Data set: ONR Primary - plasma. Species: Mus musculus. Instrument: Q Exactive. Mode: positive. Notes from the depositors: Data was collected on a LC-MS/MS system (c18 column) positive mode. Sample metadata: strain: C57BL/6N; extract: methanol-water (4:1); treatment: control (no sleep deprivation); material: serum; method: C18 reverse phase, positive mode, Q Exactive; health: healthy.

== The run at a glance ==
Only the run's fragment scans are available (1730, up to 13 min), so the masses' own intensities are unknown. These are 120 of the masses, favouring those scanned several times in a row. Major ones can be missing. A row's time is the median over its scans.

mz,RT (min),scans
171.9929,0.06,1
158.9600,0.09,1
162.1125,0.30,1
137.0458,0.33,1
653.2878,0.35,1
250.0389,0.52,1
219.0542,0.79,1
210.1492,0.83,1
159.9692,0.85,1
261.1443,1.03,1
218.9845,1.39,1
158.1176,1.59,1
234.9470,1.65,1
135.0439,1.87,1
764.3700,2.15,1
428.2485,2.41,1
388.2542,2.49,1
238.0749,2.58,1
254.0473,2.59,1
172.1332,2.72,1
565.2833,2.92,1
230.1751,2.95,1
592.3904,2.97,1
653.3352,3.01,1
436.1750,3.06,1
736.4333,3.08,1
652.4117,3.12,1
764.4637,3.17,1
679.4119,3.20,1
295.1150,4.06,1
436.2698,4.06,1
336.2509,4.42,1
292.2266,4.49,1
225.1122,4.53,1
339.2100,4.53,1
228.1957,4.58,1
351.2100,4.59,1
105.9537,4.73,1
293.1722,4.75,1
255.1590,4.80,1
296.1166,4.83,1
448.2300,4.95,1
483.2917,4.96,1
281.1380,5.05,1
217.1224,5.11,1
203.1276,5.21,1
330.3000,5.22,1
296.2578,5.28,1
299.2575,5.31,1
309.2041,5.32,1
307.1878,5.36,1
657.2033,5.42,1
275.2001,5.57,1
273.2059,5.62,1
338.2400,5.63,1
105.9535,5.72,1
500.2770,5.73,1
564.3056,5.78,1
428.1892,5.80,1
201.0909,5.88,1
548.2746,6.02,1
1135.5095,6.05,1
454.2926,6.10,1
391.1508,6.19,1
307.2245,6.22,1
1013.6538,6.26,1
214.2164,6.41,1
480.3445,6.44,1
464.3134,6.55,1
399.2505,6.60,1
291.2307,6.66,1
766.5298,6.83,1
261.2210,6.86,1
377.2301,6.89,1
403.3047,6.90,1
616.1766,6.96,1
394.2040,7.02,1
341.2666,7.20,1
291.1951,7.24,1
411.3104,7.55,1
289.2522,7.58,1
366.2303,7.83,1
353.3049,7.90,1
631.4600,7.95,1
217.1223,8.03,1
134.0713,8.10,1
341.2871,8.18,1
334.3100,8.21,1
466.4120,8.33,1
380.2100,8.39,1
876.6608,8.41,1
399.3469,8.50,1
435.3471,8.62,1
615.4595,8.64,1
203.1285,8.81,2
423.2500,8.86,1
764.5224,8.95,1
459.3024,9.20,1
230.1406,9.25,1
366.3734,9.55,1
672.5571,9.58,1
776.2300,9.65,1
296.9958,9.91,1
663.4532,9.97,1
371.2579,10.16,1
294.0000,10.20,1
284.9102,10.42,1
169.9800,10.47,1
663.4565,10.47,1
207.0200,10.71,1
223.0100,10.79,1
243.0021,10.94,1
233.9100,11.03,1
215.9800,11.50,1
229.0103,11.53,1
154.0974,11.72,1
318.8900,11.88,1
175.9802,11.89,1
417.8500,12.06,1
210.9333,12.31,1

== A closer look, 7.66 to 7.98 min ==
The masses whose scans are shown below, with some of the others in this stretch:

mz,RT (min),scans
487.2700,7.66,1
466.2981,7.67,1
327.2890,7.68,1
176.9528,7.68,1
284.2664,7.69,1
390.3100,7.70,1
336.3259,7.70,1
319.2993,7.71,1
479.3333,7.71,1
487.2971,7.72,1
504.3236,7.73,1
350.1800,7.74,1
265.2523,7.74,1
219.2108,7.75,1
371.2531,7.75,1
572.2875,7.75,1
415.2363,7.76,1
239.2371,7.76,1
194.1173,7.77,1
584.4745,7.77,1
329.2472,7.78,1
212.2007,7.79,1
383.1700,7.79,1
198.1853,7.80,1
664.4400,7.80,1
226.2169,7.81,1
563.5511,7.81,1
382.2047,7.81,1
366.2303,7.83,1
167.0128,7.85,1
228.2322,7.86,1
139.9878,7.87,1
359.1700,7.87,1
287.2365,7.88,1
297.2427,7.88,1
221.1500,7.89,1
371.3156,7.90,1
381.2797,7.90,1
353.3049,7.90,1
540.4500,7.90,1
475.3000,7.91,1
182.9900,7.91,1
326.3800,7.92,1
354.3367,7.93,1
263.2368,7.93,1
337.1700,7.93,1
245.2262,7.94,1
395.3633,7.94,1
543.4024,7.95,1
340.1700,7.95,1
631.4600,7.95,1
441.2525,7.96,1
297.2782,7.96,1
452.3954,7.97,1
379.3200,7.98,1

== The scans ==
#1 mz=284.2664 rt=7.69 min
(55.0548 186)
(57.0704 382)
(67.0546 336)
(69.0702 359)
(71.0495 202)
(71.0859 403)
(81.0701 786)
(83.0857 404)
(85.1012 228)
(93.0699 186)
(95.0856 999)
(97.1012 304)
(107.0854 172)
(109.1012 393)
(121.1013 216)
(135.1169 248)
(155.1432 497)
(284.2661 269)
Likely formula C18H34O2 ([M+H]+, ion C18H35O2+). What was isolated is the M+1 isotope of that ion. Confidence 0.71.

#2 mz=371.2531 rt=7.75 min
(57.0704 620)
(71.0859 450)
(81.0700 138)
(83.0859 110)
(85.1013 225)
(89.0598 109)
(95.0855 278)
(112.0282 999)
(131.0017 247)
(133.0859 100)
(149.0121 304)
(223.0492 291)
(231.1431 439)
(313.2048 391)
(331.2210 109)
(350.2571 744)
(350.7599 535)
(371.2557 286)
Low-mass fragments fit 95.0855 C7H11+, 85.1013 C6H13+, 81.0700 C6H9+, 71.0859 C5H11+, 57.0704 C4H9+.

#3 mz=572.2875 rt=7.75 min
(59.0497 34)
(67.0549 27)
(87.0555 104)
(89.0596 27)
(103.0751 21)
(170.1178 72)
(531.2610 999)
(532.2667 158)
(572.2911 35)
Low-mass fragments fit 170.1178 C9H16NO2+, 87.0555 C3H7N2O+.

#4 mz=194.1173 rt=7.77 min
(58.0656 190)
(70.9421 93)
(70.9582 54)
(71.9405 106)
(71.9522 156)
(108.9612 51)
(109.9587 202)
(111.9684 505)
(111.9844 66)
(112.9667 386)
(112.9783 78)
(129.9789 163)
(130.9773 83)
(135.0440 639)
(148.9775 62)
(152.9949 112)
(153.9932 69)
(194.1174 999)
The ion is C11H16NO2+. A better scan would help confirm this.

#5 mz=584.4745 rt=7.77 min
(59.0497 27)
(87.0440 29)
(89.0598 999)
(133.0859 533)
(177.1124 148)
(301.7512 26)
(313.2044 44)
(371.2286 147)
[M+NH4]+ of C30H62O9; a weak lead is CCCCCCCCCCCCCCOCCOCCOCCOCCOCCOCCOCCOCCO or something close to it. Confidence 0.62. Class: Organooxygen compounds.

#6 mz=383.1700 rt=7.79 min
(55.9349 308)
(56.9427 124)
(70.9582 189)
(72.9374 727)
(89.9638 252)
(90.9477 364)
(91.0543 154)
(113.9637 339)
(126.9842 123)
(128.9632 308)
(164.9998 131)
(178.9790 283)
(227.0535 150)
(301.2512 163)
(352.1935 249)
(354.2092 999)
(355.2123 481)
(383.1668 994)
Reads as iron adduct ion (FeC13H33N3O6+). A better scan would help confirm this. Confidence 0.81.

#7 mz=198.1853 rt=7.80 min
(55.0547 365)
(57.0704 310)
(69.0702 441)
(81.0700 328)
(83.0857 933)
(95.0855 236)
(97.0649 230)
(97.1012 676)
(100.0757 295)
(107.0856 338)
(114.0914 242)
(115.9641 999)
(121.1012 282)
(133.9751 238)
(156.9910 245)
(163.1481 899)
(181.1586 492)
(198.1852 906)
The ion is C12H24NO+. Confidence 1.00. Class: Fatty Acyls.
Chance of each structure for C12H25NO2 [M+H-H2O]+: 3-hydroxydodecanamide, CCCCCCCCCC(O)CC(N)=O 0.07 | CCCCCCC(O)CCCCC(N)=O (in silico) 0.03 | other 0.90

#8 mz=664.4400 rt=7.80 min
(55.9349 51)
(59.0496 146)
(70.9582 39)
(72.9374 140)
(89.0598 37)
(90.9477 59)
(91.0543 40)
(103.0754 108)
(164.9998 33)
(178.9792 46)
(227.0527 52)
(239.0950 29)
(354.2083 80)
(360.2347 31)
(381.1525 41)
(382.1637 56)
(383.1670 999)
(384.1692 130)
Low-mass fragments fit 103.0754 C5H11O2+, 59.0496 C3H7O+.

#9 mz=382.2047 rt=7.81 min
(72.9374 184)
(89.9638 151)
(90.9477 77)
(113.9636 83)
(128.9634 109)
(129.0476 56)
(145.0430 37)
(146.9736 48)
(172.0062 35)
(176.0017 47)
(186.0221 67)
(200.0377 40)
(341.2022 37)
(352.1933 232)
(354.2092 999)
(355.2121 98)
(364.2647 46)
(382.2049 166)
Formula candidates: C20H32NO4S+ 0.53. Top candidate: [M+H]+ of C20H31NO4S. Neutral losses: CO to 354.2092.

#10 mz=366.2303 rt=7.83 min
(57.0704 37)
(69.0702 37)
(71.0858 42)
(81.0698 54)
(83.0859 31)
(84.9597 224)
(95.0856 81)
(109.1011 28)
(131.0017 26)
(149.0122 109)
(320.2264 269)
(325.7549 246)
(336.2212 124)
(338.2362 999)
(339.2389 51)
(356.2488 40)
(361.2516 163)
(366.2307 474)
Formula candidates: C17H36NO5S+ 0.24. Neutral losses: CO to 338.2362, CH2O to 336.2212. Low-mass fragments fit 95.0856 C7H11+, 81.0698 C6H9+.

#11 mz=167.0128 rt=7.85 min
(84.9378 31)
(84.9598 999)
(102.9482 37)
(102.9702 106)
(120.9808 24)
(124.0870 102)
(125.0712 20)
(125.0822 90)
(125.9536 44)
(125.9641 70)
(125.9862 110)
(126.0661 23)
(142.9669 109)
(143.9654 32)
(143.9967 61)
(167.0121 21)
Likely inorganic or metal-containing ion. Confidence 0.80.

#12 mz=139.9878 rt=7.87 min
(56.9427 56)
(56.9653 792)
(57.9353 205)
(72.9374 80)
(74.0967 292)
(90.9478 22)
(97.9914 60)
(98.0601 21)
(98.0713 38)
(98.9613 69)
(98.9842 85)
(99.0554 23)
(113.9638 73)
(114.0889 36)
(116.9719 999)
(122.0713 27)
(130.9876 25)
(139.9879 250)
Likely inorganic or metal-containing ion. Confidence 0.80.

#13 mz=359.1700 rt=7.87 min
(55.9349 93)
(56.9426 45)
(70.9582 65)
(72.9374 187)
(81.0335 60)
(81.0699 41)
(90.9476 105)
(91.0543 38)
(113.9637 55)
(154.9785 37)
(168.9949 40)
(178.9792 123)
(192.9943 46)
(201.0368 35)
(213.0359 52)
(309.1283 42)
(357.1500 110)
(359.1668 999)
Reads as iron adduct ion (FeC17H35O2S+). Confidence 0.77.

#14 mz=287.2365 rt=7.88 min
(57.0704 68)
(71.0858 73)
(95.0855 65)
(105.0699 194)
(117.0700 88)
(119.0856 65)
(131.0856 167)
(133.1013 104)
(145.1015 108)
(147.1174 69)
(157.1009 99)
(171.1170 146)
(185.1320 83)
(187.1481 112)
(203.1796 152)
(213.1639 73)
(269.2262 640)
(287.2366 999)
Likely formula C20H32O2 ([M+H-H2O]+, ion C20H31O+). Confidence 0.86.

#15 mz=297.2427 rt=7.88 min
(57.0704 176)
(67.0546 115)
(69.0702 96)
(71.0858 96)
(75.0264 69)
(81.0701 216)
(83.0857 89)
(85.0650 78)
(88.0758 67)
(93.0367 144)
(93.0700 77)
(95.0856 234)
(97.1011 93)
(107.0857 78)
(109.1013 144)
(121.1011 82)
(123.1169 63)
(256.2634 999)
The ion is C18H33O3+. Much of the strong signal is not assigned to this ion.

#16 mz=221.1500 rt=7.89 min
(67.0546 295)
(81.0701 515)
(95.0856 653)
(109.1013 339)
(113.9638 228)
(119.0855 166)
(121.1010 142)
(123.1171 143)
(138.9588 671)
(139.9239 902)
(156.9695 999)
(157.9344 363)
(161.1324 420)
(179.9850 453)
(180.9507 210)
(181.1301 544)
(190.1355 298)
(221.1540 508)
Low-mass fragments fit 123.1171 C9H15+, 109.1013 C8H13+, 95.0856 C7H11+, 81.0701 C6H9+, 67.0546 C5H7+.

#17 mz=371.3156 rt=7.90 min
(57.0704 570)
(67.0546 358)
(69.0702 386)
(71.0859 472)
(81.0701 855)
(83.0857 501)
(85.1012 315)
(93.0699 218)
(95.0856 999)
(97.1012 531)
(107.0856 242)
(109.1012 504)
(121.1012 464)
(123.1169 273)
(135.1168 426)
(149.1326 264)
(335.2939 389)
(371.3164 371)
Likely Docosanedioate, O=C(O)CCCCCCCCCCCCCCCCCCCCC(=O)O or a close isomer (C22H42O4, [M+H]+). Confidence 0.70.

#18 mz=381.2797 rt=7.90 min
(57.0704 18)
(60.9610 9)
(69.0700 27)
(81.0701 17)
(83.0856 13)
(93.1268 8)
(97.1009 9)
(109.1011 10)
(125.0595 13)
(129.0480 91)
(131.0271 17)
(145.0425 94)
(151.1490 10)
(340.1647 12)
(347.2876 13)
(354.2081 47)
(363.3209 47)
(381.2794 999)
Low-mass fragments fit 125.0595 C7H9O2+, 83.0856 C6H11+, 81.0701 C6H9+, 69.0700 C5H9+, 57.0704 C4H9+.

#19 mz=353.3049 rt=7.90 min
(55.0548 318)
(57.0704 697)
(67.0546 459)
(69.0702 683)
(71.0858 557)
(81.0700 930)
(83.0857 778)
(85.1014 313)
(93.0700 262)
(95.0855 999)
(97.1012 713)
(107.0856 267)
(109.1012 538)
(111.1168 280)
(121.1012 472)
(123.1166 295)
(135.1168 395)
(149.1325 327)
Appears at about the same time as scan 17, and the two masses fit one molecule, C22H42O4, as [M+H]+ there and [M+H-H2O]+ here. Probably MG 19:1, C22H42O4, as [M+H-H2O]+. Confidence 0.85.

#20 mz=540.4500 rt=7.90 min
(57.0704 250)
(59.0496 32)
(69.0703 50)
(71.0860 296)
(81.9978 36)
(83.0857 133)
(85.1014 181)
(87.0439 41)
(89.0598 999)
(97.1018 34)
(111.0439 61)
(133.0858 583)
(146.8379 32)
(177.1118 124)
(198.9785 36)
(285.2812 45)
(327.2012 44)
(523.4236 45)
Low-mass fragments fit 133.0858 C6H13O3+, 89.0598 C4H9O2+, 85.1014 C6H13+, 71.0860 C5H11+, 57.0704 C4H9+.

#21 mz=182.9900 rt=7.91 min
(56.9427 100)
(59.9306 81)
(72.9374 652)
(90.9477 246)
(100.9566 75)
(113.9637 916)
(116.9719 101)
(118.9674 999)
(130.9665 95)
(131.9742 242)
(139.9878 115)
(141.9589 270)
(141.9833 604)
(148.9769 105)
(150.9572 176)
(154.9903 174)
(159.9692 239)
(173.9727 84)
Likely inorganic or metal-containing ion. Confidence 0.80.

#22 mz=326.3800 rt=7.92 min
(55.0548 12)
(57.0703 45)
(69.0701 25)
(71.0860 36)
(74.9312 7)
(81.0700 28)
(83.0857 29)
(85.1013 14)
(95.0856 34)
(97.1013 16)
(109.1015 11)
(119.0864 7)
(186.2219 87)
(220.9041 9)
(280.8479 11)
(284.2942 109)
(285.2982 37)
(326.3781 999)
Low-mass fragments fit 95.0856 C7H11+, 83.0857 C6H11+, 81.0700 C6H9+, 71.0860 C5H11+, 57.0703 C4H9+.

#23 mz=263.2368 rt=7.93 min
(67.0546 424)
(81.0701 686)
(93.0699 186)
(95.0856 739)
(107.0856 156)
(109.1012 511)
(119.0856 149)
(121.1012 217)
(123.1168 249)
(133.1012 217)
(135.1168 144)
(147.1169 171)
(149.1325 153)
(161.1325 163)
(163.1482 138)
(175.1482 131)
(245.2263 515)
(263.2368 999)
The ion is C18H31O+. Confidence 1.00. Class: Fatty Acyls.

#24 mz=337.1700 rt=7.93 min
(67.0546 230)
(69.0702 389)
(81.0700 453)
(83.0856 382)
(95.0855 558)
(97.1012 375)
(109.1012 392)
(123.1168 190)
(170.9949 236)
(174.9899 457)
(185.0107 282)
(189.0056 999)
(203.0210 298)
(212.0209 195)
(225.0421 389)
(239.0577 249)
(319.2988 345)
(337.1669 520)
Low-mass fragments fit 109.1012 C8H13+, 95.0855 C7H11+, 83.0856 C6H11+, 81.0700 C6H9+, 69.0702 C5H9+.

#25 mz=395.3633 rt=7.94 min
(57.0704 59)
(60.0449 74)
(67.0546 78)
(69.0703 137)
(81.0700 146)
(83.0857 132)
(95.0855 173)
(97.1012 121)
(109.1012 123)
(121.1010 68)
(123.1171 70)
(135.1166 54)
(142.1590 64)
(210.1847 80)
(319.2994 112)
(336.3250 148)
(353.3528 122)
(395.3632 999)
Best ion formula, uncertain: C24H47N2O2+. Confidence 0.78.

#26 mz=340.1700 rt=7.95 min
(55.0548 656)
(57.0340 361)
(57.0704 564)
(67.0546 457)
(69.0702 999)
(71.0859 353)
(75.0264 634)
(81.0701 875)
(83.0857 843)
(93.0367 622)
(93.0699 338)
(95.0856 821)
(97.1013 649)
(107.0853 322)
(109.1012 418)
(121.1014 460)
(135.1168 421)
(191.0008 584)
Formula candidates: C24H22NO+ 0.39. Low-mass fragments fit 95.0856 C7H11+, 83.0857 C6H11+, 81.0701 C6H9+, 69.0702 C5H9+, 55.0548 C4H7+.

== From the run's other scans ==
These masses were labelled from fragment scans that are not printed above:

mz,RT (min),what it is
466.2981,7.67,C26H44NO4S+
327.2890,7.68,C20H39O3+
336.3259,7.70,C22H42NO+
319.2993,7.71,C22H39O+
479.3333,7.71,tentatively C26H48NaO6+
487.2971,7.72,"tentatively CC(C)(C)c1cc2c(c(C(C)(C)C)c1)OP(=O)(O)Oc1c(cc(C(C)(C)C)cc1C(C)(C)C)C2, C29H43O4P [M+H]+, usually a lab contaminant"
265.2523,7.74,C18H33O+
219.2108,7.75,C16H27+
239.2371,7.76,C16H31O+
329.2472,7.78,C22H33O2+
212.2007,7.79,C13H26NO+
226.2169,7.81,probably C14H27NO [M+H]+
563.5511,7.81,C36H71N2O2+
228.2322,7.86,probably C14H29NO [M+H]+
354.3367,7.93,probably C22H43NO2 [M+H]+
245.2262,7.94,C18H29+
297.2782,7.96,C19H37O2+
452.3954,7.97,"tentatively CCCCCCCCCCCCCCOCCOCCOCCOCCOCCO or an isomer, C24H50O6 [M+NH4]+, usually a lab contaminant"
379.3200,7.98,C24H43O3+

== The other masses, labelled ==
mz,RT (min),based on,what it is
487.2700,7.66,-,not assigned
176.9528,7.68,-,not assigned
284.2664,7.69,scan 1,perhaps an isotope peak of C18H35O2+
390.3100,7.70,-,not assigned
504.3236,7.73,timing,"probably [M+NH4]+ of the molecule that gives 487.2971 (C29H43O4P), usually a lab contaminant"
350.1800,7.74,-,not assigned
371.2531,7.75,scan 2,not assigned
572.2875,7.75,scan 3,not assigned
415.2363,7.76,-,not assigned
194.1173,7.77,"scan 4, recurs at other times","probably C11H16NO2+ (perhaps background, or a peak's tail)"
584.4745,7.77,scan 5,"tentatively CCCCCCCCCCCCCCOCCOCCOCCOCCOCCOCCOCCOCCO or an isomer, C30H62O9 [M+NH4]+, usually a lab contaminant"
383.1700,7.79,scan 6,probably an iron adduct ion
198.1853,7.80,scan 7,C12H24NO+
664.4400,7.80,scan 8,not assigned
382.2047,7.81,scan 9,not assigned
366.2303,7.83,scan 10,not assigned
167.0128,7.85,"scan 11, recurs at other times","probably an inorganic or metal-containing ion (perhaps background, or a peak's tail)"
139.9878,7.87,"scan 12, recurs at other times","probably an inorganic or metal-containing ion (perhaps background, or a peak's tail)"
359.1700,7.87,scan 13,probably an iron adduct ion
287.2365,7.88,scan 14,probably C20H32O2 [M+H-H2O]+
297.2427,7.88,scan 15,probably C18H33O3+ (the spectrum may be mixed)
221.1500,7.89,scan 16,not assigned
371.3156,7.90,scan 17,"likely Docosanedioate or an isomer, C22H42O4 [M+H]+"
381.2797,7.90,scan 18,not assigned
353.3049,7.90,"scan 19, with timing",probably [M+H-H2O]+ of the molecule that gives 371.3156 (likely Docosanedioate or an isomer)
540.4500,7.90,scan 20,not assigned
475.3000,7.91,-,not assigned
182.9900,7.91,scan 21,probably an inorganic or metal-containing ion
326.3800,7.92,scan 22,not assigned
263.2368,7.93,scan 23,C18H31O+
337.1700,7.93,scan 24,not assigned
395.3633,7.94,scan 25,tentatively C24H47N2O2+
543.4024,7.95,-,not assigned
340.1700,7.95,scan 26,not assigned
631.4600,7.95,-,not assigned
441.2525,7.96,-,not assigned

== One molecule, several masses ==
- At 7.72 min, 2 masses probably come from one molecule, tentatively CC(C)(C)c1cc2c(c(C(C)(C)C)c1)OP(=O)(O)Oc1c(cc(C(C)(C)C)cc1C(C)(C)C)C2 (C29H43O4P), usually a lab contaminant: 487.2971 [M+H]+ and 504.3236 [M+NH4]+.
- At 7.90 min, 2 masses probably come from one molecule, likely Docosanedioate or an isomer (C22H42O4): 371.3156 [M+H]+ and 353.3049 [M+H-H2O]+.